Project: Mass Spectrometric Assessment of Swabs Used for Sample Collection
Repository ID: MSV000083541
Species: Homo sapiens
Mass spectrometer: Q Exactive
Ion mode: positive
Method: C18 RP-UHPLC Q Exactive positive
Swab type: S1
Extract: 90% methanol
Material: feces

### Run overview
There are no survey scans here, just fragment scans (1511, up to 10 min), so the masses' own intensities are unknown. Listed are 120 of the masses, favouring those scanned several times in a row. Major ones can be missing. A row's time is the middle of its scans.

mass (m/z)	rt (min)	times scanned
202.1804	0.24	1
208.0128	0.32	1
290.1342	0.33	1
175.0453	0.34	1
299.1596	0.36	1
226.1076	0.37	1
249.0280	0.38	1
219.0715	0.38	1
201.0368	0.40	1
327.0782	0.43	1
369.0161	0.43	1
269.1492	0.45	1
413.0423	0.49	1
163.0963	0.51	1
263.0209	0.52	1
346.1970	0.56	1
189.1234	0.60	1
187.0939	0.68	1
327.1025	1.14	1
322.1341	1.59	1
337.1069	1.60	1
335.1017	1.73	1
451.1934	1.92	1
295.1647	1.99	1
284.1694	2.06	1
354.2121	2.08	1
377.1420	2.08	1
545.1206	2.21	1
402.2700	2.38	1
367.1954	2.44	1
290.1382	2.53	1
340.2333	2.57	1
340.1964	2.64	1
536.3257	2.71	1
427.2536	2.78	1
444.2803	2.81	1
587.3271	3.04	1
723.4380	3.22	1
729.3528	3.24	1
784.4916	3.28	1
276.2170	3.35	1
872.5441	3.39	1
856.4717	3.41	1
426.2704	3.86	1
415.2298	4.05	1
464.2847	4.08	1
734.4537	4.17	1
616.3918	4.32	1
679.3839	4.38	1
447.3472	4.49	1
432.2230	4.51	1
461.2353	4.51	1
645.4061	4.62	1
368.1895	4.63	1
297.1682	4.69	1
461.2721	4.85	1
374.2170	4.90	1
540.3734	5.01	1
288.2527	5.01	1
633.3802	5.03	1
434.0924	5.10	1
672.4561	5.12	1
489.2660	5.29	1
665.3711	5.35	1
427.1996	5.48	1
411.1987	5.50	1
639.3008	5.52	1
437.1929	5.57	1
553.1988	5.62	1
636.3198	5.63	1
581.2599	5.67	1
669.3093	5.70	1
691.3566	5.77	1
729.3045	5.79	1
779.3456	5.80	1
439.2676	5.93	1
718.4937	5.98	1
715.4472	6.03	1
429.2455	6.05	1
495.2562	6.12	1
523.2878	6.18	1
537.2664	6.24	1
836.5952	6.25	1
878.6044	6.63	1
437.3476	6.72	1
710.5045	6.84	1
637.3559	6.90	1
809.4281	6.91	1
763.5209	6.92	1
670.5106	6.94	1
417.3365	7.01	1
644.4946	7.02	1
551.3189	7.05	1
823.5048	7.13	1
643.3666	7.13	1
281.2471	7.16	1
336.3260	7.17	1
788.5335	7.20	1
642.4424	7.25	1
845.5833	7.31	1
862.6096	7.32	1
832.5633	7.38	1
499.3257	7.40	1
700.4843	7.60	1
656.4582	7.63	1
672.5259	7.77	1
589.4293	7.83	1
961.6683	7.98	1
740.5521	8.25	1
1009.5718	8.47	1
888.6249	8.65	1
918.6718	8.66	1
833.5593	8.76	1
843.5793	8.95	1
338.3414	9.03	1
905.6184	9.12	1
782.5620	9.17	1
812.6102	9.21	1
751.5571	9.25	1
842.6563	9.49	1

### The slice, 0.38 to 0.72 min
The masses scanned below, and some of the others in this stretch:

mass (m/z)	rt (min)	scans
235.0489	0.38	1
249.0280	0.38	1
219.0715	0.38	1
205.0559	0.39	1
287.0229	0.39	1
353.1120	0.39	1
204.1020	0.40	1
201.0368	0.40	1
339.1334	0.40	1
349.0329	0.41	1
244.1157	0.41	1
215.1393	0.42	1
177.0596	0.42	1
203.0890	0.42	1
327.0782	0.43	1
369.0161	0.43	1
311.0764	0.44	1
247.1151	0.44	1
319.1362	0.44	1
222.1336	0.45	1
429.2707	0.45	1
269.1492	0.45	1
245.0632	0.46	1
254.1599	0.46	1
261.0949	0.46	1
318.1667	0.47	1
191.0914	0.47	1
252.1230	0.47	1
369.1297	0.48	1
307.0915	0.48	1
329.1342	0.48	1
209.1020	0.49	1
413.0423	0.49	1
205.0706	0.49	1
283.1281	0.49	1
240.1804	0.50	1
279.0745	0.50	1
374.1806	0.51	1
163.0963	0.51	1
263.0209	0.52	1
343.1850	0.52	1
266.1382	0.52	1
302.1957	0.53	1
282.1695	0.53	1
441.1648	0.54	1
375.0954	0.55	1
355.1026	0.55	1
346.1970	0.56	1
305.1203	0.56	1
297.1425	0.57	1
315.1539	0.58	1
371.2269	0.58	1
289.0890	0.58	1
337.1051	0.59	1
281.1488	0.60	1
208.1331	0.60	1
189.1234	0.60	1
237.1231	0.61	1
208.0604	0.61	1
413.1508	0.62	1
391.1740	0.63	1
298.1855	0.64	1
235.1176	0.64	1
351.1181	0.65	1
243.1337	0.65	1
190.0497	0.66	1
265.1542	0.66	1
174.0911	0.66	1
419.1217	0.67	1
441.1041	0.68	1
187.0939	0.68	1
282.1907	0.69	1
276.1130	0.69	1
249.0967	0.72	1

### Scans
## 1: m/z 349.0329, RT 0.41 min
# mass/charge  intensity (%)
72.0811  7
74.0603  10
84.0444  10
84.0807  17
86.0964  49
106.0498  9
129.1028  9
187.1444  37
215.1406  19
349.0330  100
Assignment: Likely inorganic or metal-containing ion. This scan alone may not settle the call. (p = 0.78)

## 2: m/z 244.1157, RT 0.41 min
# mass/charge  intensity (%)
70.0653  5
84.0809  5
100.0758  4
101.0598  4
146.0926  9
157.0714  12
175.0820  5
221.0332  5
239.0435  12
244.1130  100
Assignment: By mass alone: 101.0598 C5H9O2+, 100.0758 C5H10NO+, 84.0809 C5H10N+, 70.0653 C4H8N+. Often a marker: 84.0809 (lysine or pipecolate immonium), 70.0653 (proline immonium); isomers are possible.

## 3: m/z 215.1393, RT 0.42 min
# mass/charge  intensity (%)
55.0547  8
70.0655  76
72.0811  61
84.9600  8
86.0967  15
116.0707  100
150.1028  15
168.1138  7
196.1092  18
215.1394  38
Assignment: Tentative: Valylproline (C10H18N2O3, [M+H]+), CC(C)C(N)C(=O)N1CCCC1C(=O)O, or a close isomer. Compound class: Organic acids and derivatives > Carboxylic acids and derivatives.
Assigned peaks:
- 55.0547 C4H7+
- 70.0655 C4H8N+
- 72.0811 C4H10N+
- 86.0967 C5H12N+
- 116.0707 C5H10NO2+ (loss of C5H9NO)
- 215.1394 precursor

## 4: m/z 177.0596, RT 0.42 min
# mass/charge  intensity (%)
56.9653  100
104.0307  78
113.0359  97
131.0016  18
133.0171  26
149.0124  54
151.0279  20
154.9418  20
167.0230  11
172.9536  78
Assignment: Unassigned.

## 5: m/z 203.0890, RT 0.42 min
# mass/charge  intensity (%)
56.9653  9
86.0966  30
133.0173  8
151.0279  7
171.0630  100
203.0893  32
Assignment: Precursor loses CH4O to 171.0630.

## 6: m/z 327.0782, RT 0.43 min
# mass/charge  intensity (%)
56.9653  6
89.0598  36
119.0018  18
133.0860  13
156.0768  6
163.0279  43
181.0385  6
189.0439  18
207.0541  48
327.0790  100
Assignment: By mass alone: 89.0598 C4H9O2+. Often a marker: 89.0598 (polyethylene glycol unit); isomers are possible.

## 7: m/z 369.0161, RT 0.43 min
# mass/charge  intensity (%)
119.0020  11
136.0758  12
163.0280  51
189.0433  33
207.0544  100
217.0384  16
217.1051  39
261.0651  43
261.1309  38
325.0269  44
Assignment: Precursor loses CO2 to 325.0269. By mass alone: 136.0758 C8H10NO+.

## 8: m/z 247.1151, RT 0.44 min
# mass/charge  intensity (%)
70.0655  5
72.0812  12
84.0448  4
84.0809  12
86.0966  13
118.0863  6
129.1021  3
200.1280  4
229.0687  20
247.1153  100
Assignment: By mass alone: 129.1021 C6H13N2O+, 118.0863 C5H12NO2+, 86.0966 C5H12N+, 84.0809 C5H10N+, 84.0448 C4H6NO+, 72.0812 C4H10N+, 70.0655 C4H8N+. Often a marker: 86.0966 (leucine or isoleucine immonium), 84.0809 (lysine or pipecolate immonium), 84.0448 (glutamate or glutamine fragment); isomers are possible.

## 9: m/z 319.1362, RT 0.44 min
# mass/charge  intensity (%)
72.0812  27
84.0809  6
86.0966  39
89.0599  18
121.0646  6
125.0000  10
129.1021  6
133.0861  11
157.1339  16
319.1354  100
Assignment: By mass alone: 157.1339 C8H17N2O+, 89.0599 C4H9O2+, 86.0966 C5H12N+, 84.0809 C5H10N+, 72.0812 C4H10N+. Often a marker: 89.0599 (polyethylene glycol unit), 86.0966 (leucine or isoleucine immonium); isomers are possible.

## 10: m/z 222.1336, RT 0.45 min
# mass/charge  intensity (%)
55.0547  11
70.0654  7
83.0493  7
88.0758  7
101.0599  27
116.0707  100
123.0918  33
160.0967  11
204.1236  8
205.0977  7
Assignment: C9H20NO5+; most likely C9H19NO5 as [M+H]+. No structure assigned. (p = 0.79).
Assigned peaks:
- 55.0547 C4H7+
- 70.0654 C4H8N+
- 83.0493 C5H7O+
- 88.0758 C4H10NO+
- 101.0599 C5H9O2+
- 116.0707 C5H10NO2+
- 160.0967 C7H14NO3+ (loss of C2H6O2)
- 204.1236 C9H18NO4+ (loss of H2O)

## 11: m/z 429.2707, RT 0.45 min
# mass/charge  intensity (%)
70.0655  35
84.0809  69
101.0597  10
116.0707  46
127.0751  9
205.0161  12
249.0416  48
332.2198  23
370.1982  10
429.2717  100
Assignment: Elutes with scan 3, and together they fit one molecule, C10H18N2O3, as [M+H]+ there and [2M+H]+ here. Tentatively Valylproline, CC(C)C(N)C(=O)N1CCCC1C(=O)O or a related isomer (C10H18N2O3, [2M+H]+). (p = 0.68). Likely class: Carboxylic acids and derivatives. This ion alone may not settle the call.
Assigned peaks:
- 70.0655 C4H8N+
- 84.0809 C5H10N+
- 101.0597 C5H9O2+
- 116.0707 C5H10NO2+
- 127.0751 C7H11O2+
- 370.1982 C17H28N3O6+ (loss of C3H9N)
- 429.2717 precursor

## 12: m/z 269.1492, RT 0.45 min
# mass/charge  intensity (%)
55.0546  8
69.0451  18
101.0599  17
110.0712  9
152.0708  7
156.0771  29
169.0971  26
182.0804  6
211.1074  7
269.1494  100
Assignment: Composition C13H21N2O4+; not identified further. This ion alone may not settle the call. (p = 0.94).
Assigned peaks:
- 55.0546 C4H7+
- 69.0451 C3H5N2+
- 101.0599 C5H9O2+
- 152.0708 C8H10NO2+
- 169.0971 C8H13N2O2+
- 182.0804 C9H12NO3+ (loss of C4H9NO)
- 211.1074 C10H15N2O3+ (loss of C3H6O)
- 269.1494 precursor

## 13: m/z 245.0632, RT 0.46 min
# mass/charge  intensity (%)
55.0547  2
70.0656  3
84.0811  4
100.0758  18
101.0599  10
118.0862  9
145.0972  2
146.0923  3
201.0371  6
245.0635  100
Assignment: By mass alone: 101.0599 C5H9O2+, 70.0656 C4H8N+, 55.0547 C4H7+. Often a marker: 70.0656 (proline immonium); isomers are possible.

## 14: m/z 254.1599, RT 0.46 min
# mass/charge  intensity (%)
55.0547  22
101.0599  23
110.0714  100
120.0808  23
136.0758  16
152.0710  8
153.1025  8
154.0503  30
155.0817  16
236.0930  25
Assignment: Ion formula probably C10H24NO6+. The call may need more than this one scan.

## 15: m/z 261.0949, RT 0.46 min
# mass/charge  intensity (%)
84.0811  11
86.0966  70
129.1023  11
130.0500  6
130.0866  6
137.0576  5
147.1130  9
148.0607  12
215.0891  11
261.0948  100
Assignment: Precursor loses CH2O2 to 215.0891. By mass alone: 130.0866 C6H12NO2+, 130.0500 C5H8NO3+, 129.1023 C6H13N2O+, 86.0966 C5H12N+, 84.0811 C5H10N+. Often a marker: 86.0966 (leucine or isoleucine immonium), 84.0811 (lysine or pipecolate immonium); isomers are possible.

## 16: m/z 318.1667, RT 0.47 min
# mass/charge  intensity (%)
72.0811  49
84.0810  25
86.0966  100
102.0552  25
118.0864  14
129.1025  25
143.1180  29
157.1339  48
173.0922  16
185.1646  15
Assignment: C13H24N3O6+; most likely C13H23N3O6 as [M+H]+. No structure assigned. (p = 0.95).
Assigned peaks:
- 72.0811 C4H10N+
- 84.0810 C5H10N+
- 86.0966 C5H12N+
- 102.0552 C4H8NO2+
- 118.0864 C5H12NO2+
- 129.1025 C6H13N2O+
- 143.1180 C7H15N2O+
- 157.1339 C8H17N2O+
- 173.0922 C7H13N2O3+
- 185.1646 C10H21N2O+

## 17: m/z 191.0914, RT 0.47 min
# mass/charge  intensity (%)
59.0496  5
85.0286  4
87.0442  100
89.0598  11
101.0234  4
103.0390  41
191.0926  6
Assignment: Composition C8H15O5+; not identified further. (p = 0.99).
Structure candidates for C8H14O5 [M+H]+, most likely first:
- 2-(1,3-dioxolan-2-ylmethoxymethyl)-1,3-dioxolane, C1COC(COCC2OCCO2)O1: 0.19
- 2-[2-[2-(2-hydroxyethoxy)ethenoxy]ethenoxy]ethanol, OCCOC=COC=COCCO: 0.04
- something else: 0.77
Assigned peaks:
- 59.0496 C3H7O+
- 85.0286 C4H5O2+
- 87.0442 C4H7O2+
- 89.0598 C4H9O2+
- 101.0234 C4H5O3+ (loss of C4H10O2)
- 103.0390 C4H7O3+ (loss of C4H8O2)
- 191.0926 precursor

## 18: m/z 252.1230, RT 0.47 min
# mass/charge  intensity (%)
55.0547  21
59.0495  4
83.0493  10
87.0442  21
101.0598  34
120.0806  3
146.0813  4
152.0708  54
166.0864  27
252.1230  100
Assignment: Composition C13H18NO4+; not identified further. (p = 1.00).
Assigned peaks:
- 55.0547 C4H7+
- 59.0495 C3H7O+
- 83.0493 C5H7O+
- 87.0442 C4H7O2+
- 101.0598 C5H9O2+
- 120.0806 C8H10N+
- 146.0813 C6H12NO3+
- 152.0708 C8H10NO2+
- 166.0864 C9H12NO2+ (loss of C4H6O2)
- 252.1230 precursor

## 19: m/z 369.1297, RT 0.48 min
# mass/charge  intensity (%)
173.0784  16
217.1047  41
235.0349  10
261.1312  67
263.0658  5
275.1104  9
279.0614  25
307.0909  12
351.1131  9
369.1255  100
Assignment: Unknown.

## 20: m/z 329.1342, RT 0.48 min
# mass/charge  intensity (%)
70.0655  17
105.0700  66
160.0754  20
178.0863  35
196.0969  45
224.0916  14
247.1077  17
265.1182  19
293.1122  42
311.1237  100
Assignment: C14H21N2O7+; most likely C14H20N2O7 as [M+H]+. No structure assigned. (p = 0.93).
Assigned peaks:
- 70.0655 C4H8N+
- 105.0700 C8H9+
- 160.0754 C10H10NO+
- 178.0863 C10H12NO2+
- 196.0969 C10H14NO3+
- 224.0916 C11H14NO4+
- 247.1077 C13H15N2O3+
- 265.1182 C13H17N2O4+ (loss of CH2O2 + H2O)
- 293.1122 C14H17N2O5+ (loss of 2 H2O)
- 311.1237 C14H19N2O6+ (loss of H2O)

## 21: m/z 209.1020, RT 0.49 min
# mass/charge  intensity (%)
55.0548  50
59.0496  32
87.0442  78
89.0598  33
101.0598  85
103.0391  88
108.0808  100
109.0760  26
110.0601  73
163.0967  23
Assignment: Precursor loses CH2O2 to 163.0967. By mass alone: 163.0967 C7H15O4+, 110.0601 C6H8NO+, 109.0760 C6H9N2+, 108.0808 C7H10N+, 103.0391 C4H7O3+, 101.0598 C5H9O2+, 89.0598 C4H9O2+, 87.0442 C4H7O2+, 59.0496 C3H7O+, 55.0548 C4H7+. Often a marker: 89.0598 (polyethylene glycol unit); isomers are possible.

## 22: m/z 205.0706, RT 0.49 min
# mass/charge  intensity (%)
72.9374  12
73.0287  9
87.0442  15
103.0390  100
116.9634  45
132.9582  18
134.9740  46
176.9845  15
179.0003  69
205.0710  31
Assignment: Ion formula probably C8H13O6+. The call may need more than this one scan.

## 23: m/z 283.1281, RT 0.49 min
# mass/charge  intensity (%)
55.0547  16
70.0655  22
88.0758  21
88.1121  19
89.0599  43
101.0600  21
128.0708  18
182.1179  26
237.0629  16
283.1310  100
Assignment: Formula candidates: C13H19N2O5+, score 0.88. If right, neutral C13H18N2O5, [M+H]+. If C13H19N2O5+: peaks explained: 182.1179 C10H16NO2+, 128.0708 C6H10NO2+, 101.0600 C5H9O2+, 89.0599 C4H9O2+, 88.1121 C5H14N+, 88.0758 C4H10NO+, 70.0655 C4H8N+, 55.0547 C4H7+.

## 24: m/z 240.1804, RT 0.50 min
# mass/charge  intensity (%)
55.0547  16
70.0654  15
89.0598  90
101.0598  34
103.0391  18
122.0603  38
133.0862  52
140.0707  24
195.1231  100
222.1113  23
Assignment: C10H26NO5+; most likely C10H22O5 as [M+NH4]+. No structure assigned. (p = 0.88). Likely class: Organooxygen compounds. This scan alone may not settle the call.
Structure candidates for C10H22O5 [M+NH4]+, most likely first:
- 3,6,9,12-Tetraoxatetradecan-1-ol, CCOCCOCCOCCOCCO: 0.39
- something else: 0.61
Assigned peaks:
- 55.0547 C4H7+
- 89.0598 C4H9O2+
- 101.0598 C5H9O2+
- 103.0391 C4H7O3+
- 195.1231 C8H19O5+ (loss of C2H7N)

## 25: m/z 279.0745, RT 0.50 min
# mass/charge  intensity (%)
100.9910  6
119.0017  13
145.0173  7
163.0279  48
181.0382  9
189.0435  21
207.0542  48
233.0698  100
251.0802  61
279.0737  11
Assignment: Likely metal adduct ion. (p = 0.60)

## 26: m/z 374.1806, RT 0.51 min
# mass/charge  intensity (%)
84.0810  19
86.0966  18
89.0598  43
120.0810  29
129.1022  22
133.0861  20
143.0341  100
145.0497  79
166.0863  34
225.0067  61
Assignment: By mass alone: 145.0497 C6H9O4+, 143.0341 C6H7O4+, 129.1022 C6H13N2O+, 120.0810 C8H10N+, 89.0598 C4H9O2+, 86.0966 C5H12N+, 84.0810 C5H10N+. Often a marker: 120.0810 (phenylalanine immonium), 89.0598 (polyethylene glycol unit), 86.0966 (leucine or isoleucine immonium); isomers are possible.

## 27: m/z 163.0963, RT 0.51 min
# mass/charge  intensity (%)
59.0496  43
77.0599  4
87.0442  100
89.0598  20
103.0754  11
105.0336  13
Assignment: Composition C7H15O4+; not identified further. (p = 1.00).
Assigned peaks:
- 59.0496 C3H7O+
- 77.0599 C3H9O2+ (loss of C4H6O2)
- 87.0442 C4H7O2+ (loss of C3H8O2)
- 89.0598 C4H9O2+ (loss of C3H6O2)
- 103.0754 C5H11O2+ (loss of C2H4O2)

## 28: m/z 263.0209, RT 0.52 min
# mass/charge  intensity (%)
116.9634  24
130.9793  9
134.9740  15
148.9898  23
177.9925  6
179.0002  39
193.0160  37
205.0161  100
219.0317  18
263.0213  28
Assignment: Probably not a sample metabolite as such: iron adduct ion, FeC8H15O6+. (p = 0.93)

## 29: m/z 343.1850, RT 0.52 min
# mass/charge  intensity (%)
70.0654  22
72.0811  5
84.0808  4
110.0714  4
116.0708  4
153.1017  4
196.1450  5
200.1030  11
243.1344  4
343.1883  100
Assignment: Ion formula probably C16H27N2O6+. This scan alone may not settle the call. (p = 0.79).
Assigned peaks:
- 70.0654 C4H8N+
- 72.0811 C4H10N+
- 84.0808 C5H10N+
- 116.0708 C5H10NO2+
- 153.1017 C8H13N2O+
- 243.1344 C11H19N2O4+
- 343.1883 precursor

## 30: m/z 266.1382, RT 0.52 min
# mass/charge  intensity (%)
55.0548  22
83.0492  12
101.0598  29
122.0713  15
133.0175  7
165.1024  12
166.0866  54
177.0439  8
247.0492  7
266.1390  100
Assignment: Composition C14H20NO4+; not identified further. This scan alone may not settle the call. (p = 0.97).
Assigned peaks:
- 55.0548 C4H7+
- 83.0492 C5H7O+
- 101.0598 C5H9O2+
- 166.0866 C9H12NO2+
- 266.1390 precursor

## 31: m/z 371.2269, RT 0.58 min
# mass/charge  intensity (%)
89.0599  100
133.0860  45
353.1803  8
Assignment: Composition C16H35O9+; not identified further. (p = 0.92).
Assigned peaks:
- 89.0599 C4H9O2+

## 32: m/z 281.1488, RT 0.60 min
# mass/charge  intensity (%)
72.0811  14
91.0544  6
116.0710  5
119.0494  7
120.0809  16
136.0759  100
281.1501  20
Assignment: Putatively Tyrosyl-Valine (C14H20N2O4, [M+H]+): CC(C)C(NC(=O)C(N)Cc1ccc(O)cc1)C(=O)O. Belongs to Organic acids and derivatives / Carboxylic acids and derivatives.
Assigned peaks:
- 72.0811 C4H10N+ valine immonium
- 91.0544 C7H7+ benzyl/tropylium
- 116.0710 C5H10NO2+
- 119.0494 C8H7O+
- 136.0759 C8H10NO+ tyrosine immonium
- 281.1501 precursor

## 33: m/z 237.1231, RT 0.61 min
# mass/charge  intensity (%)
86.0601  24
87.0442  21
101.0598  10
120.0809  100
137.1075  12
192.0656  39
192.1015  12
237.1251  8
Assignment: Composition C12H17N2O3+; not identified further. (p = 0.99).
Structure candidates for C12H13NO3 [M+NH4]+, most likely first:
- O=C(O)CCC(=O)N1CCc2ccccc21: 0.10
- something else: 0.90
Assigned peaks:
- 86.0601 C4H8NO+
- 87.0442 C4H7O2+
- 101.0598 C5H9O2+
- 120.0809 C8H10N+
- 137.1075 C8H13N2+
- 192.0656 C10H10NO3+ (loss of C2H7N)
- 192.1015 C11H14NO2+ (loss of CH3NO)
- 237.1251 precursor

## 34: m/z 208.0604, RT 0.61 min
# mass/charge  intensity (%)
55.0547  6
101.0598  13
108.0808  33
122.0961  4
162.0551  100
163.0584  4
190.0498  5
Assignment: C10H10NO4+; most likely C10H9NO4 as [M+H]+. No structure assigned. (p = 0.91).
Assigned peaks:
- 55.0547 C4H7+
- 108.0808 C7H10N+ (loss of C3O4)
- 162.0551 C9H8NO2+ (loss of CH2O2)
- 190.0498 C10H8NO3+ (loss of H2O)

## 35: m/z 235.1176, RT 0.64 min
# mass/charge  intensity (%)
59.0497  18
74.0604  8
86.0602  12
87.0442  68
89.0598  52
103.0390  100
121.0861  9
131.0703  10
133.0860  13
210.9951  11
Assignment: Composition C10H19O6+; not identified further. (p = 0.99).
Structure candidates, most likely first:
- O=C1COCCOCCOCCOCCO1 as [M+H]+ (in silico): 0.12
- O=C(CO)OCCOCCOCCOCCO as [M+H-H2O]+: 0.05
- something else: 0.83
Assigned peaks:
- 59.0497 C3H7O+
- 87.0442 C4H7O2+
- 89.0598 C4H9O2+
- 103.0390 C4H7O3+
- 121.0861 C5H13O3+
- 131.0703 C6H11O3+

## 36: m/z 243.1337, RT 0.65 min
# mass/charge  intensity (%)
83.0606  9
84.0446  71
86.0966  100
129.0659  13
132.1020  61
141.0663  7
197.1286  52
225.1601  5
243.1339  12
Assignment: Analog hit: Pyroglutamylvaline | CC(C)C(NC(=O)C1CCC(=O)N1)C(=O)O | [M+H]+ | delta +14.0157 | +CH2. That gives C11H18N2O4 ([M+H]+). Probably one more CH2 (methylated form or homolog); the site is not known. The formula is firmer than the structure.
Assigned peaks:
- 84.0446 C4H6NO+
- 86.0966 C5H12N+
- 129.0659 C5H9N2O2+
- 132.1020 C6H14NO2+
- 197.1286 C10H17N2O2+ (loss of CH2O2)
- 243.1339 precursor

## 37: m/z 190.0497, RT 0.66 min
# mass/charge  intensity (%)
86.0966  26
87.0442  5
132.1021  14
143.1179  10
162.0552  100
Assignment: Comes out with scan 34, and together they fit one molecule, C10H9NO4, as [M+H]+ there and [M+H-H2O]+ here. So this ion is probably C10H8NO3+.
Assigned peaks:
- 162.0552 C9H8NO2+ (loss of CO)

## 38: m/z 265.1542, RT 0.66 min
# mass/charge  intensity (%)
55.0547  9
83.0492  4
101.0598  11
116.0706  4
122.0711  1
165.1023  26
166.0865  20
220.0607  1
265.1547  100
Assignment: Composition C14H21N2O3+; not identified further. (p = 0.99).
Assigned peaks:
- 55.0547 C4H7+
- 83.0492 C5H7O+
- 101.0598 C5H9O2+
- 116.0706 C5H10NO2+
- 165.1023 C9H13N2O+
- 166.0865 C9H12NO2+ (loss of C5H9NO)
- 265.1547 precursor

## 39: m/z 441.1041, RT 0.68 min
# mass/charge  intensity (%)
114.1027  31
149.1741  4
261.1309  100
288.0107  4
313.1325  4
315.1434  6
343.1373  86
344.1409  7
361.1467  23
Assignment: Ion formula probably C14H26NaO12S+. This ion alone may not settle the call. (p = 0.70).
Assigned peaks:
- 261.1309 C10H22NaO6+
- 313.1325 C12H25O7S+
- 343.1373 C14H24NaO8+ (loss of H2O4S)
- 361.1467 C14H26NaO9+ (loss of SO3)

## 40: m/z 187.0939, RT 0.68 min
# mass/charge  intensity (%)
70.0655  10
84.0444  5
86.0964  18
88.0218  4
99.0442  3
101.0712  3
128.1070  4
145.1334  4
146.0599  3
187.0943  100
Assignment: By mass alone: 70.0655 C4H8N+. Often a marker: 70.0655 (proline immonium); isomers are possible.

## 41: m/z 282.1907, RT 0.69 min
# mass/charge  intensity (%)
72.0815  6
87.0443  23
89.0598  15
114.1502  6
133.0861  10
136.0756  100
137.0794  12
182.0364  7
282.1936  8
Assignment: Ion formula probably C12H28NO6+. This ion alone may not settle the call. (p = 0.63).
Assigned peaks:
- 72.0815 C4H10N+
- 87.0443 C4H7O2+
- 89.0598 C4H9O2+
- 136.0756 C8H10NO+
- 282.1936 precursor

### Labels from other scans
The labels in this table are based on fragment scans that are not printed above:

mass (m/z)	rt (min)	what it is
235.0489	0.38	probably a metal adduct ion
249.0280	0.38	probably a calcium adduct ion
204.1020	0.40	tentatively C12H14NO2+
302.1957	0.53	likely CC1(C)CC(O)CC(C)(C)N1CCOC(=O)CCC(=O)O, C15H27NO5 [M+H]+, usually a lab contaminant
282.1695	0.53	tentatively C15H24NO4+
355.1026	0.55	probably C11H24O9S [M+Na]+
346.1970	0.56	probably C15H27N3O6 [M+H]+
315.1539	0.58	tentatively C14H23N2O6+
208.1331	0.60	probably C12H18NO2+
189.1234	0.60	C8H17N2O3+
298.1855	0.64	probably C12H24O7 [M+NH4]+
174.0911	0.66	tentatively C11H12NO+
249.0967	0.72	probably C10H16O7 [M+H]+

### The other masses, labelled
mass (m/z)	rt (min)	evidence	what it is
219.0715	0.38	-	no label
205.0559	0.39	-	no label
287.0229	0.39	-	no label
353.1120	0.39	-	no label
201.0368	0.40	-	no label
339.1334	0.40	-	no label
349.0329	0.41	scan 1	probably an inorganic or metal-containing ion
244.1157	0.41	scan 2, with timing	probably [M+Na]+ of the molecule that gives 222.1336 (C9H19NO5)
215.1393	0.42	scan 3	tentatively Valylproline or an isomer, C10H18N2O3 [M+H]+
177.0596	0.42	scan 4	no label
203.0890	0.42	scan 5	no label
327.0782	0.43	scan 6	no label
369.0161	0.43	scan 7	no label
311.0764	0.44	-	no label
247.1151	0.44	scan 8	no label
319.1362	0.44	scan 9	no label
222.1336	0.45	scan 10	probably C9H19NO5 [M+H]+
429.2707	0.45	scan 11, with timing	probably [2M+H]+ of the molecule that gives 215.1393 (tentatively Valylproline or an isomer)
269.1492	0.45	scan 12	probably C13H21N2O4+
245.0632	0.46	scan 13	no label
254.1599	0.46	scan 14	tentatively C10H24NO6+
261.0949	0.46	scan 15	no label
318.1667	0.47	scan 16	probably C13H23N3O6 [M+H]+
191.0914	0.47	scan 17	C8H15O5+
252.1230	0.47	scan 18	C13H18NO4+
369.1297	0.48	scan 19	no label
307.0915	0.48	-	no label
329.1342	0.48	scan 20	probably C14H20N2O7 [M+H]+
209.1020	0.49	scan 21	no label
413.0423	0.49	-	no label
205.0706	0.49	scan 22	tentatively C8H13O6+
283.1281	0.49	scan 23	no label
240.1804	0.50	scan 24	probably C10H22O5 [M+NH4]+
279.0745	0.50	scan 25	probably a metal adduct ion
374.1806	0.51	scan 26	no label
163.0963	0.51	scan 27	C7H15O4+
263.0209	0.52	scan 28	probably an iron adduct ion
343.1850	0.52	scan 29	tentatively C16H27N2O6+
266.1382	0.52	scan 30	probably C14H20NO4+
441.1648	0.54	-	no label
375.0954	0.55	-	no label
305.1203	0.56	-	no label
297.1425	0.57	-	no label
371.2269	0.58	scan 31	C16H35O9+
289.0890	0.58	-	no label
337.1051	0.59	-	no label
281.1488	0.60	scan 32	putatively Tyrosyl-Valine, C14H20N2O4 [M+H]+
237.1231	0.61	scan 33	C12H17N2O3+
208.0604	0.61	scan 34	probably C10H9NO4 [M+H]+
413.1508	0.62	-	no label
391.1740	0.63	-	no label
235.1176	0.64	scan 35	C10H19O6+
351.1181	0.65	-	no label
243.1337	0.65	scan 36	probably C11H18N2O4 [M+H]+
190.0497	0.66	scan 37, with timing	probably [M+H-H2O]+ of the molecule that gives 208.0604 (C10H9NO4)
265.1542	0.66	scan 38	C14H21N2O3+
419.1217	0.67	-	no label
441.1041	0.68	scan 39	tentatively C14H26NaO12S+
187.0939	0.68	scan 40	no label
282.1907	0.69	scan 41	tentatively C12H28NO6+
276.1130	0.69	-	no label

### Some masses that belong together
- At 0.42 min, 2 masses probably come from one molecule, tentatively Valylproline or an isomer (C10H18N2O3): 215.1393 [M+H]+ and 429.2707 [2M+H]+.
- At 0.45 min, 2 masses probably come from one molecule, C9H19NO5: 222.1336 [M+H]+ and 244.1157 [M+Na]+.
- At 0.61 min, 2 masses probably come from one molecule, C10H9NO4: 208.0604 [M+H]+ and 190.0497 [M+H-H2O]+.